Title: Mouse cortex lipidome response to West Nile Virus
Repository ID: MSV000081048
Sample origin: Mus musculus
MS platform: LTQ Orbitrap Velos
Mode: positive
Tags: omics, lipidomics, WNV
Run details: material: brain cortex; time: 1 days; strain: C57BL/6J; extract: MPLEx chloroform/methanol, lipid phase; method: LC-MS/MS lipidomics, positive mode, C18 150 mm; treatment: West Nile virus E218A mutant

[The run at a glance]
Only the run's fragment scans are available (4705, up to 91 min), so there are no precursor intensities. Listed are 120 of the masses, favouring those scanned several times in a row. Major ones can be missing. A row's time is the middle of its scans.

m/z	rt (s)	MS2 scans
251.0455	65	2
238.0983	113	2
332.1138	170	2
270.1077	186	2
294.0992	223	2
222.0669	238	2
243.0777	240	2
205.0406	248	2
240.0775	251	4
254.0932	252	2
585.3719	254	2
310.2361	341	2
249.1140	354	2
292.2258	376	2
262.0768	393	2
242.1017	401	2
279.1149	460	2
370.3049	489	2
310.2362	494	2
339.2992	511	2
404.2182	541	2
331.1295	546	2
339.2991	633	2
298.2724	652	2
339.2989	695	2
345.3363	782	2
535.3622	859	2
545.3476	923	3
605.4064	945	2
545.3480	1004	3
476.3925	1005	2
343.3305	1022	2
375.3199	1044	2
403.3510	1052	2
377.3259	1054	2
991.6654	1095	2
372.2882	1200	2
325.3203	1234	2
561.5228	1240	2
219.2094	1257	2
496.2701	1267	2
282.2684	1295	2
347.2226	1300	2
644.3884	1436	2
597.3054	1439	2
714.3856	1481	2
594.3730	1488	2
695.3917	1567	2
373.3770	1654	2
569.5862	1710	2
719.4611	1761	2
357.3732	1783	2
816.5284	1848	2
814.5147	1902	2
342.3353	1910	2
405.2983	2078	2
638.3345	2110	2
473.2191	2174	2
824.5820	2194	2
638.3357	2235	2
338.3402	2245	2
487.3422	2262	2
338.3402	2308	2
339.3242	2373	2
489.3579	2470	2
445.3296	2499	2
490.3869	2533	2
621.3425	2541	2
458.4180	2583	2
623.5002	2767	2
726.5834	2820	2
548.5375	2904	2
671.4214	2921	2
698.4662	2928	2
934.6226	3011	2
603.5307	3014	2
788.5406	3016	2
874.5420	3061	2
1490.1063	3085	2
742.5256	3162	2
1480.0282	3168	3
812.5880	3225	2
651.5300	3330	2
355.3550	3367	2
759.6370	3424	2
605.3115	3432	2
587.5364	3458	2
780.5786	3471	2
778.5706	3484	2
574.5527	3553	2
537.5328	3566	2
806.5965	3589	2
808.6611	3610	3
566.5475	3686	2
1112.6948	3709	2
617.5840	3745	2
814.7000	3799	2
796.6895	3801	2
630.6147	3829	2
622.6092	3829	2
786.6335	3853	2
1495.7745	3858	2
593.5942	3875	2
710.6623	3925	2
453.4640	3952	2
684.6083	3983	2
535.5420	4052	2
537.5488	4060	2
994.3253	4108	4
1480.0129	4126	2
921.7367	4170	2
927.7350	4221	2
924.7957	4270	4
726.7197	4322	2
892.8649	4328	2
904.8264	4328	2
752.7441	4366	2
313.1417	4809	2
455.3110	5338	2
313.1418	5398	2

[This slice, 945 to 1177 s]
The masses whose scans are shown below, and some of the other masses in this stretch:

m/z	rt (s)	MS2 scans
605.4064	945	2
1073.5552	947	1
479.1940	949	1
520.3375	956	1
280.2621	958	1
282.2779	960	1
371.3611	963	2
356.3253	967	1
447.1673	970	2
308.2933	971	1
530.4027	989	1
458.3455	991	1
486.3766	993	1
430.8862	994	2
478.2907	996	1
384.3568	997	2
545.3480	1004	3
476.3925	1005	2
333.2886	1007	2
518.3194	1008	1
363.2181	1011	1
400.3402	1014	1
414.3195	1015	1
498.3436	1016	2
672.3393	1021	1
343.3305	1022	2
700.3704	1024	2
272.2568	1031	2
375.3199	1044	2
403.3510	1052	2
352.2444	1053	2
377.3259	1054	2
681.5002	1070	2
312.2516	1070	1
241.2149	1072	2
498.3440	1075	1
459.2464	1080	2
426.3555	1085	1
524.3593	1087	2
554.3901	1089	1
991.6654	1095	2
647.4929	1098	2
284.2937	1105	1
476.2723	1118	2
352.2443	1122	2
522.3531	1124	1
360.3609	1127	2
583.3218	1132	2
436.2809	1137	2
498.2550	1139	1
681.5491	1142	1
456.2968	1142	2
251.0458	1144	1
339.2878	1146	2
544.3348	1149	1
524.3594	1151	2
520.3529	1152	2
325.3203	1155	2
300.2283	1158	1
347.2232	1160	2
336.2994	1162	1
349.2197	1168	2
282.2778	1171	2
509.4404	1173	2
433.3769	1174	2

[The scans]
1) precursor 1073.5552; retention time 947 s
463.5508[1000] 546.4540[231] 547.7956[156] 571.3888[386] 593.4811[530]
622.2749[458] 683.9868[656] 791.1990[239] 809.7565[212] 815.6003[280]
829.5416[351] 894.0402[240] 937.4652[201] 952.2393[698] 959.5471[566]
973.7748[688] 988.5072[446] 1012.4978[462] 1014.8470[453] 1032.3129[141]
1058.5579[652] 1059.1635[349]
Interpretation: Tentative composition C54H88N2NaO14P2+. Another ion of the same compound would help confirm this.

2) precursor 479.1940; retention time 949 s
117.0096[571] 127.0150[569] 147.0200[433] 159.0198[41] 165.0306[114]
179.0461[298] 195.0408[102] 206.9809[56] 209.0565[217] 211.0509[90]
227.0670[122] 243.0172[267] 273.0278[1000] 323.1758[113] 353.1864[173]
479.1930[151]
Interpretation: Assigned ions: 273.0278 C7H15O7P2+, 243.0172 C6H13O6P2+, 209.0565 C7H14O5P+, 179.0461 C6H12O4P+, 147.0200 C5H8O3P+, 127.0150 C2H8O4P+. Likely formula C21H36O8P2 ([M+H]+, ion C21H37O8P2+). Estimated probability 0.81.
Candidates for C21H36O8P2 [M+H]+, with the chance of each: COP(=O)(OC)OCC1(CO)COP(Oc2ccc(C(C)(C)C)cc2C(C)(C)C)OC1 (in silico) (13%) | none of these (87%)

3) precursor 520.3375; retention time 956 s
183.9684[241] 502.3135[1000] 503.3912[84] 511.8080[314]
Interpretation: The ion is C26H51NO7P+. A better scan would help confirm this. Some main peaks are unassigned, so the spectrum may be mixed.

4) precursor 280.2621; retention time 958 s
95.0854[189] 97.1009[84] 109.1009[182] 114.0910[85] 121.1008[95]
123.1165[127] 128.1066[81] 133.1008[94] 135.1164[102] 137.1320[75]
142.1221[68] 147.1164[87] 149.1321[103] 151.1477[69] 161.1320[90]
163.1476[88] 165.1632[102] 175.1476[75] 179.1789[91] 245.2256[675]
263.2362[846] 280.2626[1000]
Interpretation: Losses from the precursor: NH3 to 263.2362, H2O + NH3 to 245.2256. Fragments: 263.2362 C18H31O+, 245.2256 C18H29+, 149.1321 C11H17+, 123.1165 C9H15+, 109.1009 C8H13+, 95.0854 C7H11+. A weak lead: FA 18:2 amide, C18H33NO, [M+H]+. Estimated probability 0.63.

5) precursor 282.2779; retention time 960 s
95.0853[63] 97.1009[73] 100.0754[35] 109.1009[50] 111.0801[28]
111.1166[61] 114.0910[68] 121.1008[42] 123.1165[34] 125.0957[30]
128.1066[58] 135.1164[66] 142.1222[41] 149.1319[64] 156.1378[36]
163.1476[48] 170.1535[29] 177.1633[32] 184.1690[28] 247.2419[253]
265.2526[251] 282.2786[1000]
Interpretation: Losses from the precursor: NH3 to 265.2526, H2O + NH3 to 247.2419. Assigned ions: 265.2526 C18H33O+, 247.2419 C18H31+. A weak lead: FA 18:1 amide, C18H35NO, [M+H]+. Estimated probability 0.50.

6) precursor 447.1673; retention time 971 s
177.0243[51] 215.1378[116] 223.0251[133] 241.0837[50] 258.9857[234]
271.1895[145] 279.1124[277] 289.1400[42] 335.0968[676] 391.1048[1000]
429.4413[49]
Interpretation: Losses from the precursor: C4H8 to 391.1048. Ranked ion formulas (unconfirmed): C21H27N4O5S+, score 0.37. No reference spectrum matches.

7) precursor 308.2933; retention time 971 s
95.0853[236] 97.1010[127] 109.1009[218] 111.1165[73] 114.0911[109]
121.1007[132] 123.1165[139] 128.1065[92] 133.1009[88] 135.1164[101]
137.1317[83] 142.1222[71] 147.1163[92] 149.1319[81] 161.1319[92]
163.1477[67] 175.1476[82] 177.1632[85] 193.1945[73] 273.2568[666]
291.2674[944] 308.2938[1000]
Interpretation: Losses from the precursor: NH3 to 291.2674, H2O + NH3 to 273.2568. Fragment formulas: 291.2674 C20H35O+, 273.2568 C20H33+, 95.0853 C7H11+. Probably FA 20:2 amide, C20H37NO, as [M+H]+. Estimated probability 0.88.

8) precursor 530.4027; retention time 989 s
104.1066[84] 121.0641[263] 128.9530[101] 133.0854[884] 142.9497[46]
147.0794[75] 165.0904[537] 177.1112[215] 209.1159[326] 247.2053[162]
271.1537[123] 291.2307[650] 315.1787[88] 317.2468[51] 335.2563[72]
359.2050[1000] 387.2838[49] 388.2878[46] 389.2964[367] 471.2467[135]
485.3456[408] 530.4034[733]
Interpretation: Losses from the precursor: C2H7N to 485.3456. Peaks explained: 485.3456 C27H49O7+, 359.2050 C18H31O7+, 291.2307 C19H31O2+, 209.1159 C12H17O3+, 165.0904 C10H13O2+, 121.0641 C8H9O+. Likely formula C29H52O7 ([M+NH4]+, ion C29H56NO7+). Estimated probability 0.87.
Candidates for C29H52O7 [M+NH4]+, with the chance of each: CCCCCCCCCc1ccc(OCCOCCOCCOCCOCCOCCOCC)cc1 (10%) | CCCCCCCCC(C)(C)c1ccc(OCCOCCOCCOCCOCCOCCO)cc1 (in silico) (3%) | none of these (87%)

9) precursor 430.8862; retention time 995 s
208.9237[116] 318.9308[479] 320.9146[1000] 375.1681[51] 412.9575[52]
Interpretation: Likely inorganic or metal-containing ion. A better scan would help confirm this. Estimated probability 0.78.

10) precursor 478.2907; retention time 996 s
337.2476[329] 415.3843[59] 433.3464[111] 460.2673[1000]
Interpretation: The ion is C23H45NO7P+. A better scan would help confirm this. Some main peaks are unassigned, so the spectrum may be mixed.

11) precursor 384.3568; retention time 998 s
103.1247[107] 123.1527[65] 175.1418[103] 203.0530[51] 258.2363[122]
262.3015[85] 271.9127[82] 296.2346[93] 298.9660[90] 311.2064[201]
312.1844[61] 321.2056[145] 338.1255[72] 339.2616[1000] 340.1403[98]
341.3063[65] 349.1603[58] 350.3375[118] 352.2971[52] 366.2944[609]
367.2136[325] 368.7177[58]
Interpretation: Tentative composition C22H46N3O2+. A better scan would help confirm this. Some main peaks are unassigned, so the spectrum may be mixed.

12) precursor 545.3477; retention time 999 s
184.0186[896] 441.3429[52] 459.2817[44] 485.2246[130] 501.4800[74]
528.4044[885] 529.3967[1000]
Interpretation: Tentative composition C31H50N2O4P+. Another ion of the same compound would help confirm this. Some main peaks are unassigned, so the spectrum may be mixed.

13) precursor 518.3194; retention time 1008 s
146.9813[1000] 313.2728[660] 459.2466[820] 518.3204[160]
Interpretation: Losses from the precursor: C3H9N to 459.2466. A weak lead: LPC 16:0, C24H50NO7P, [M+Na]+. Estimated probability 0.64.

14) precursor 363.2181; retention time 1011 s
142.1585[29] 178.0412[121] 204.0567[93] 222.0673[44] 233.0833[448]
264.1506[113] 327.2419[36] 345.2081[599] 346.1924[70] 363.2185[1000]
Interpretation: Losses from the precursor: NH3 to 346.1924, H2O to 345.2081. Likely formula C21H31ClN2O ([M+H]+, ion C21H32ClN2O+). Estimated probability 0.85.

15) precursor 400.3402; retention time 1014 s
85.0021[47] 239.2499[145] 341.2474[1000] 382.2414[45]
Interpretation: Tentative composition C23H46NO4+. A better scan would help confirm this. Some main peaks are unassigned, so the spectrum may be mixed.

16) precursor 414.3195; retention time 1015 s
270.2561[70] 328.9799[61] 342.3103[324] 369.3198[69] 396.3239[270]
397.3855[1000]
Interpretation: The ion is C23H44NO5+. A better scan would help confirm this. Some main peaks are unassigned, so the spectrum may be mixed.

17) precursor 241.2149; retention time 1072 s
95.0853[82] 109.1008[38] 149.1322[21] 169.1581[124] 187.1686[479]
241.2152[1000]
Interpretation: The ion is C15H29O2+. Estimated probability 0.99. Likely class: Fatty Acyls.

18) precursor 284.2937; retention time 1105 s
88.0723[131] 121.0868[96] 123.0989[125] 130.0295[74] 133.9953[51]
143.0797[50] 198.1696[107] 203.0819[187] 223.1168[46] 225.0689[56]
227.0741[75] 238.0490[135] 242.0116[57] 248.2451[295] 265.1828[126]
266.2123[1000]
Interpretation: Tentative composition C18H38NO+.

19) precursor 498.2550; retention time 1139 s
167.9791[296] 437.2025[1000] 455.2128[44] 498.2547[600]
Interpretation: Ranked ion formulas (unconfirmed): C25H37N3NaO6+, score 0.14. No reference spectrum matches.

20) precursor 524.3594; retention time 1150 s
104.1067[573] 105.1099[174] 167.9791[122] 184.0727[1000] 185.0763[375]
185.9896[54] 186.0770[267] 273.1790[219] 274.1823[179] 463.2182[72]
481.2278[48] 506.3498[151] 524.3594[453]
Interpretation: Losses from the precursor: H2O to 506.3498. Tentative composition C26H53NO7P+. The selected precursor is its M+2 isotope peak. Estimated probability 0.68.

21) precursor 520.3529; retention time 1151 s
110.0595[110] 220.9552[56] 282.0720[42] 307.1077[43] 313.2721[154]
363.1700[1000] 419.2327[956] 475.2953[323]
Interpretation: Losses from the precursor: C2H7N to 475.2953. Tentatively bis(2,4-ditert-butylphenyl) ethyl phosphate, CCOP(=O)(Oc1ccc(C(C)(C)C)cc1C(C)(C)C)Oc1ccc(C(C)(C)C)cc1C(C)(C)C (C30H47O4P, [M+NH4]+). Estimated probability 0.61.
Candidates for C30H47O4P [M+NH4]+, with the chance of each: bis(2,4-ditert-butylphenyl) ethyl phosphate, CCOP(=O)(Oc1ccc(C(C)(C)C)cc1C(C)(C)C)Oc1ccc(C(C)(C)C)cc1C(C)(C)C (61%) | none of these (39%)

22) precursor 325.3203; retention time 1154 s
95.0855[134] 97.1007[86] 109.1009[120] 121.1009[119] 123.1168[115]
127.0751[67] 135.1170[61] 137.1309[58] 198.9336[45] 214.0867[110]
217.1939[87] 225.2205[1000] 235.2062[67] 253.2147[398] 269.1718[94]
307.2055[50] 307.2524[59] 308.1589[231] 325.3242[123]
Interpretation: Tentative composition C20H41N2O+. A better scan would help confirm this. Estimated probability 0.66.

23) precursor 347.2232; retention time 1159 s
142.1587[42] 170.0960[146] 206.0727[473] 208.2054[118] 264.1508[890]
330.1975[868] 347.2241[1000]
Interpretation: Losses from the precursor: NH3 to 330.1975. Peaks explained: 330.1975 C21H29ClN+, 264.1508 C16H23ClN+. Tentative composition C21H32ClN2+. Estimated probability 0.66.

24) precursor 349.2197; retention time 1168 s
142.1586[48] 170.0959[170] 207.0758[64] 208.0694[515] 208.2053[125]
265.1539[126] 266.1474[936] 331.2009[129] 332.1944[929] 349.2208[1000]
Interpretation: Losses from the precursor: NH3 to 332.1944. Low-mass fragments fit 142.1586 C9H20N+. Ranked ion formulas (unconfirmed): C16H30N4NaO3+, score 0.34. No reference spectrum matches.

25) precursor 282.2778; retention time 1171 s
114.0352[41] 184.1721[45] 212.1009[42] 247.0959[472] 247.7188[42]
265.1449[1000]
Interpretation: Tentative composition C18H36NO+. Some main peaks are unassigned, so the spectrum may be mixed.

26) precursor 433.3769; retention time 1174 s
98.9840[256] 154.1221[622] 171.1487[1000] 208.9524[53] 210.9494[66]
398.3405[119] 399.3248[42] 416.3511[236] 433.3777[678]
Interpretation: Tentative composition C27H49N2O2+. Estimated probability 0.89.

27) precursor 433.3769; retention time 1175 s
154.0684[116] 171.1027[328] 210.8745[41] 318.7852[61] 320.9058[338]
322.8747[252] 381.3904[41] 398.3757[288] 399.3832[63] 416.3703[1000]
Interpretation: The ion is C27H49N2O2+. A better scan would help confirm this. Some main peaks are unassigned, so the spectrum may be mixed.

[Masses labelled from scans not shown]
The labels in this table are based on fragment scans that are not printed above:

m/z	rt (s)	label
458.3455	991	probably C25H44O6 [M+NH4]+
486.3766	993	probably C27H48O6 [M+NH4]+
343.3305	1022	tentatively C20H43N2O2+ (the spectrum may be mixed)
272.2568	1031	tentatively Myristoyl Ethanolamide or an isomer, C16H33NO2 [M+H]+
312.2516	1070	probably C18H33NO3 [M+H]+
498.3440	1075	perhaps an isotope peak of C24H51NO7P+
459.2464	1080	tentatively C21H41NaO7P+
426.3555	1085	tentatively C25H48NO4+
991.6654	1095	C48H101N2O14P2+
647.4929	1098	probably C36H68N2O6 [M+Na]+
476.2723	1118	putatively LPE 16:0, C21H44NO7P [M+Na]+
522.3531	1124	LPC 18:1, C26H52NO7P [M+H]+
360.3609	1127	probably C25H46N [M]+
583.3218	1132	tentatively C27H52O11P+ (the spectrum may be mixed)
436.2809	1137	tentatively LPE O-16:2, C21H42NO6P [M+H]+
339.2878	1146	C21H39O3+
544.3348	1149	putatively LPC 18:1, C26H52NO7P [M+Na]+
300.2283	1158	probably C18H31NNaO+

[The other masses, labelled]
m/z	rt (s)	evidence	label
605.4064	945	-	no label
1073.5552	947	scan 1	tentatively C54H88N2NaO14P2+
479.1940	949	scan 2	probably C21H36O8P2 [M+H]+
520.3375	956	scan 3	probably C26H51NO7P+ (the spectrum may be mixed)
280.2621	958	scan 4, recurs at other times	tentatively FA 18:2 amide, C18H33NO [M+H]+ (perhaps background, or a peak's tail)
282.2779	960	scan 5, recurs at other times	tentatively FA 18:1 amide, C18H35NO [M+H]+, usually a lab contaminant (perhaps background, or a peak's tail)
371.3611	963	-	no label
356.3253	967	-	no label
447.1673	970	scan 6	no label
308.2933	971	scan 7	likely FA 20:2 amide, C20H37NO [M+H]+
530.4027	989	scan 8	probably C29H52O7 [M+NH4]+
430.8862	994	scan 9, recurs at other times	probably an inorganic or metal-containing ion (perhaps background, or a peak's tail)
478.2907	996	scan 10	probably C23H45NO7P+ (the spectrum may be mixed)
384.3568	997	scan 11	tentatively C22H46N3O2+ (the spectrum may be mixed)
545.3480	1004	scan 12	tentatively C31H50N2O4P+ (the spectrum may be mixed)
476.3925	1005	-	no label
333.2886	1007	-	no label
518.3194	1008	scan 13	tentatively LPC 16:0, C24H50NO7P [M+Na]+
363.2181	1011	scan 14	probably C21H31ClN2O [M+H]+
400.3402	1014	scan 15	tentatively C23H46NO4+ (the spectrum may be mixed)
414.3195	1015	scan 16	probably C23H44NO5+ (the spectrum may be mixed)
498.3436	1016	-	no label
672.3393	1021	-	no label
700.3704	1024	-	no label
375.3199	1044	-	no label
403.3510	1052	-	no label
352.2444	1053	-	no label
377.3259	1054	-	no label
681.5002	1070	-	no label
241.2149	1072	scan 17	C15H29O2+
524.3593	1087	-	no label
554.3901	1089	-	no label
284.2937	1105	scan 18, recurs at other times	tentatively C18H38NO+ (perhaps background, or a peak's tail)
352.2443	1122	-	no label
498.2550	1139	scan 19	no label
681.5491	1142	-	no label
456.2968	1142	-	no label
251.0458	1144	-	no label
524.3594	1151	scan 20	perhaps an isotope peak of C26H53NO7P+
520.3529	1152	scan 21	tentatively bis(2,4-ditert-butylphenyl) ethyl phosphate, C30H47O4P [M+NH4]+, usually a lab contaminant
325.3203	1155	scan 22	tentatively C20H41N2O+
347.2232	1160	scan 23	tentatively C21H32ClN2+
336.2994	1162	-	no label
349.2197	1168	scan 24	no label
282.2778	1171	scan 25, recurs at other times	tentatively C18H36NO+ (the spectrum may be mixed) (perhaps background, or a peak's tail)
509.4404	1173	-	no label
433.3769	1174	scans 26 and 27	tentatively C27H49N2O2+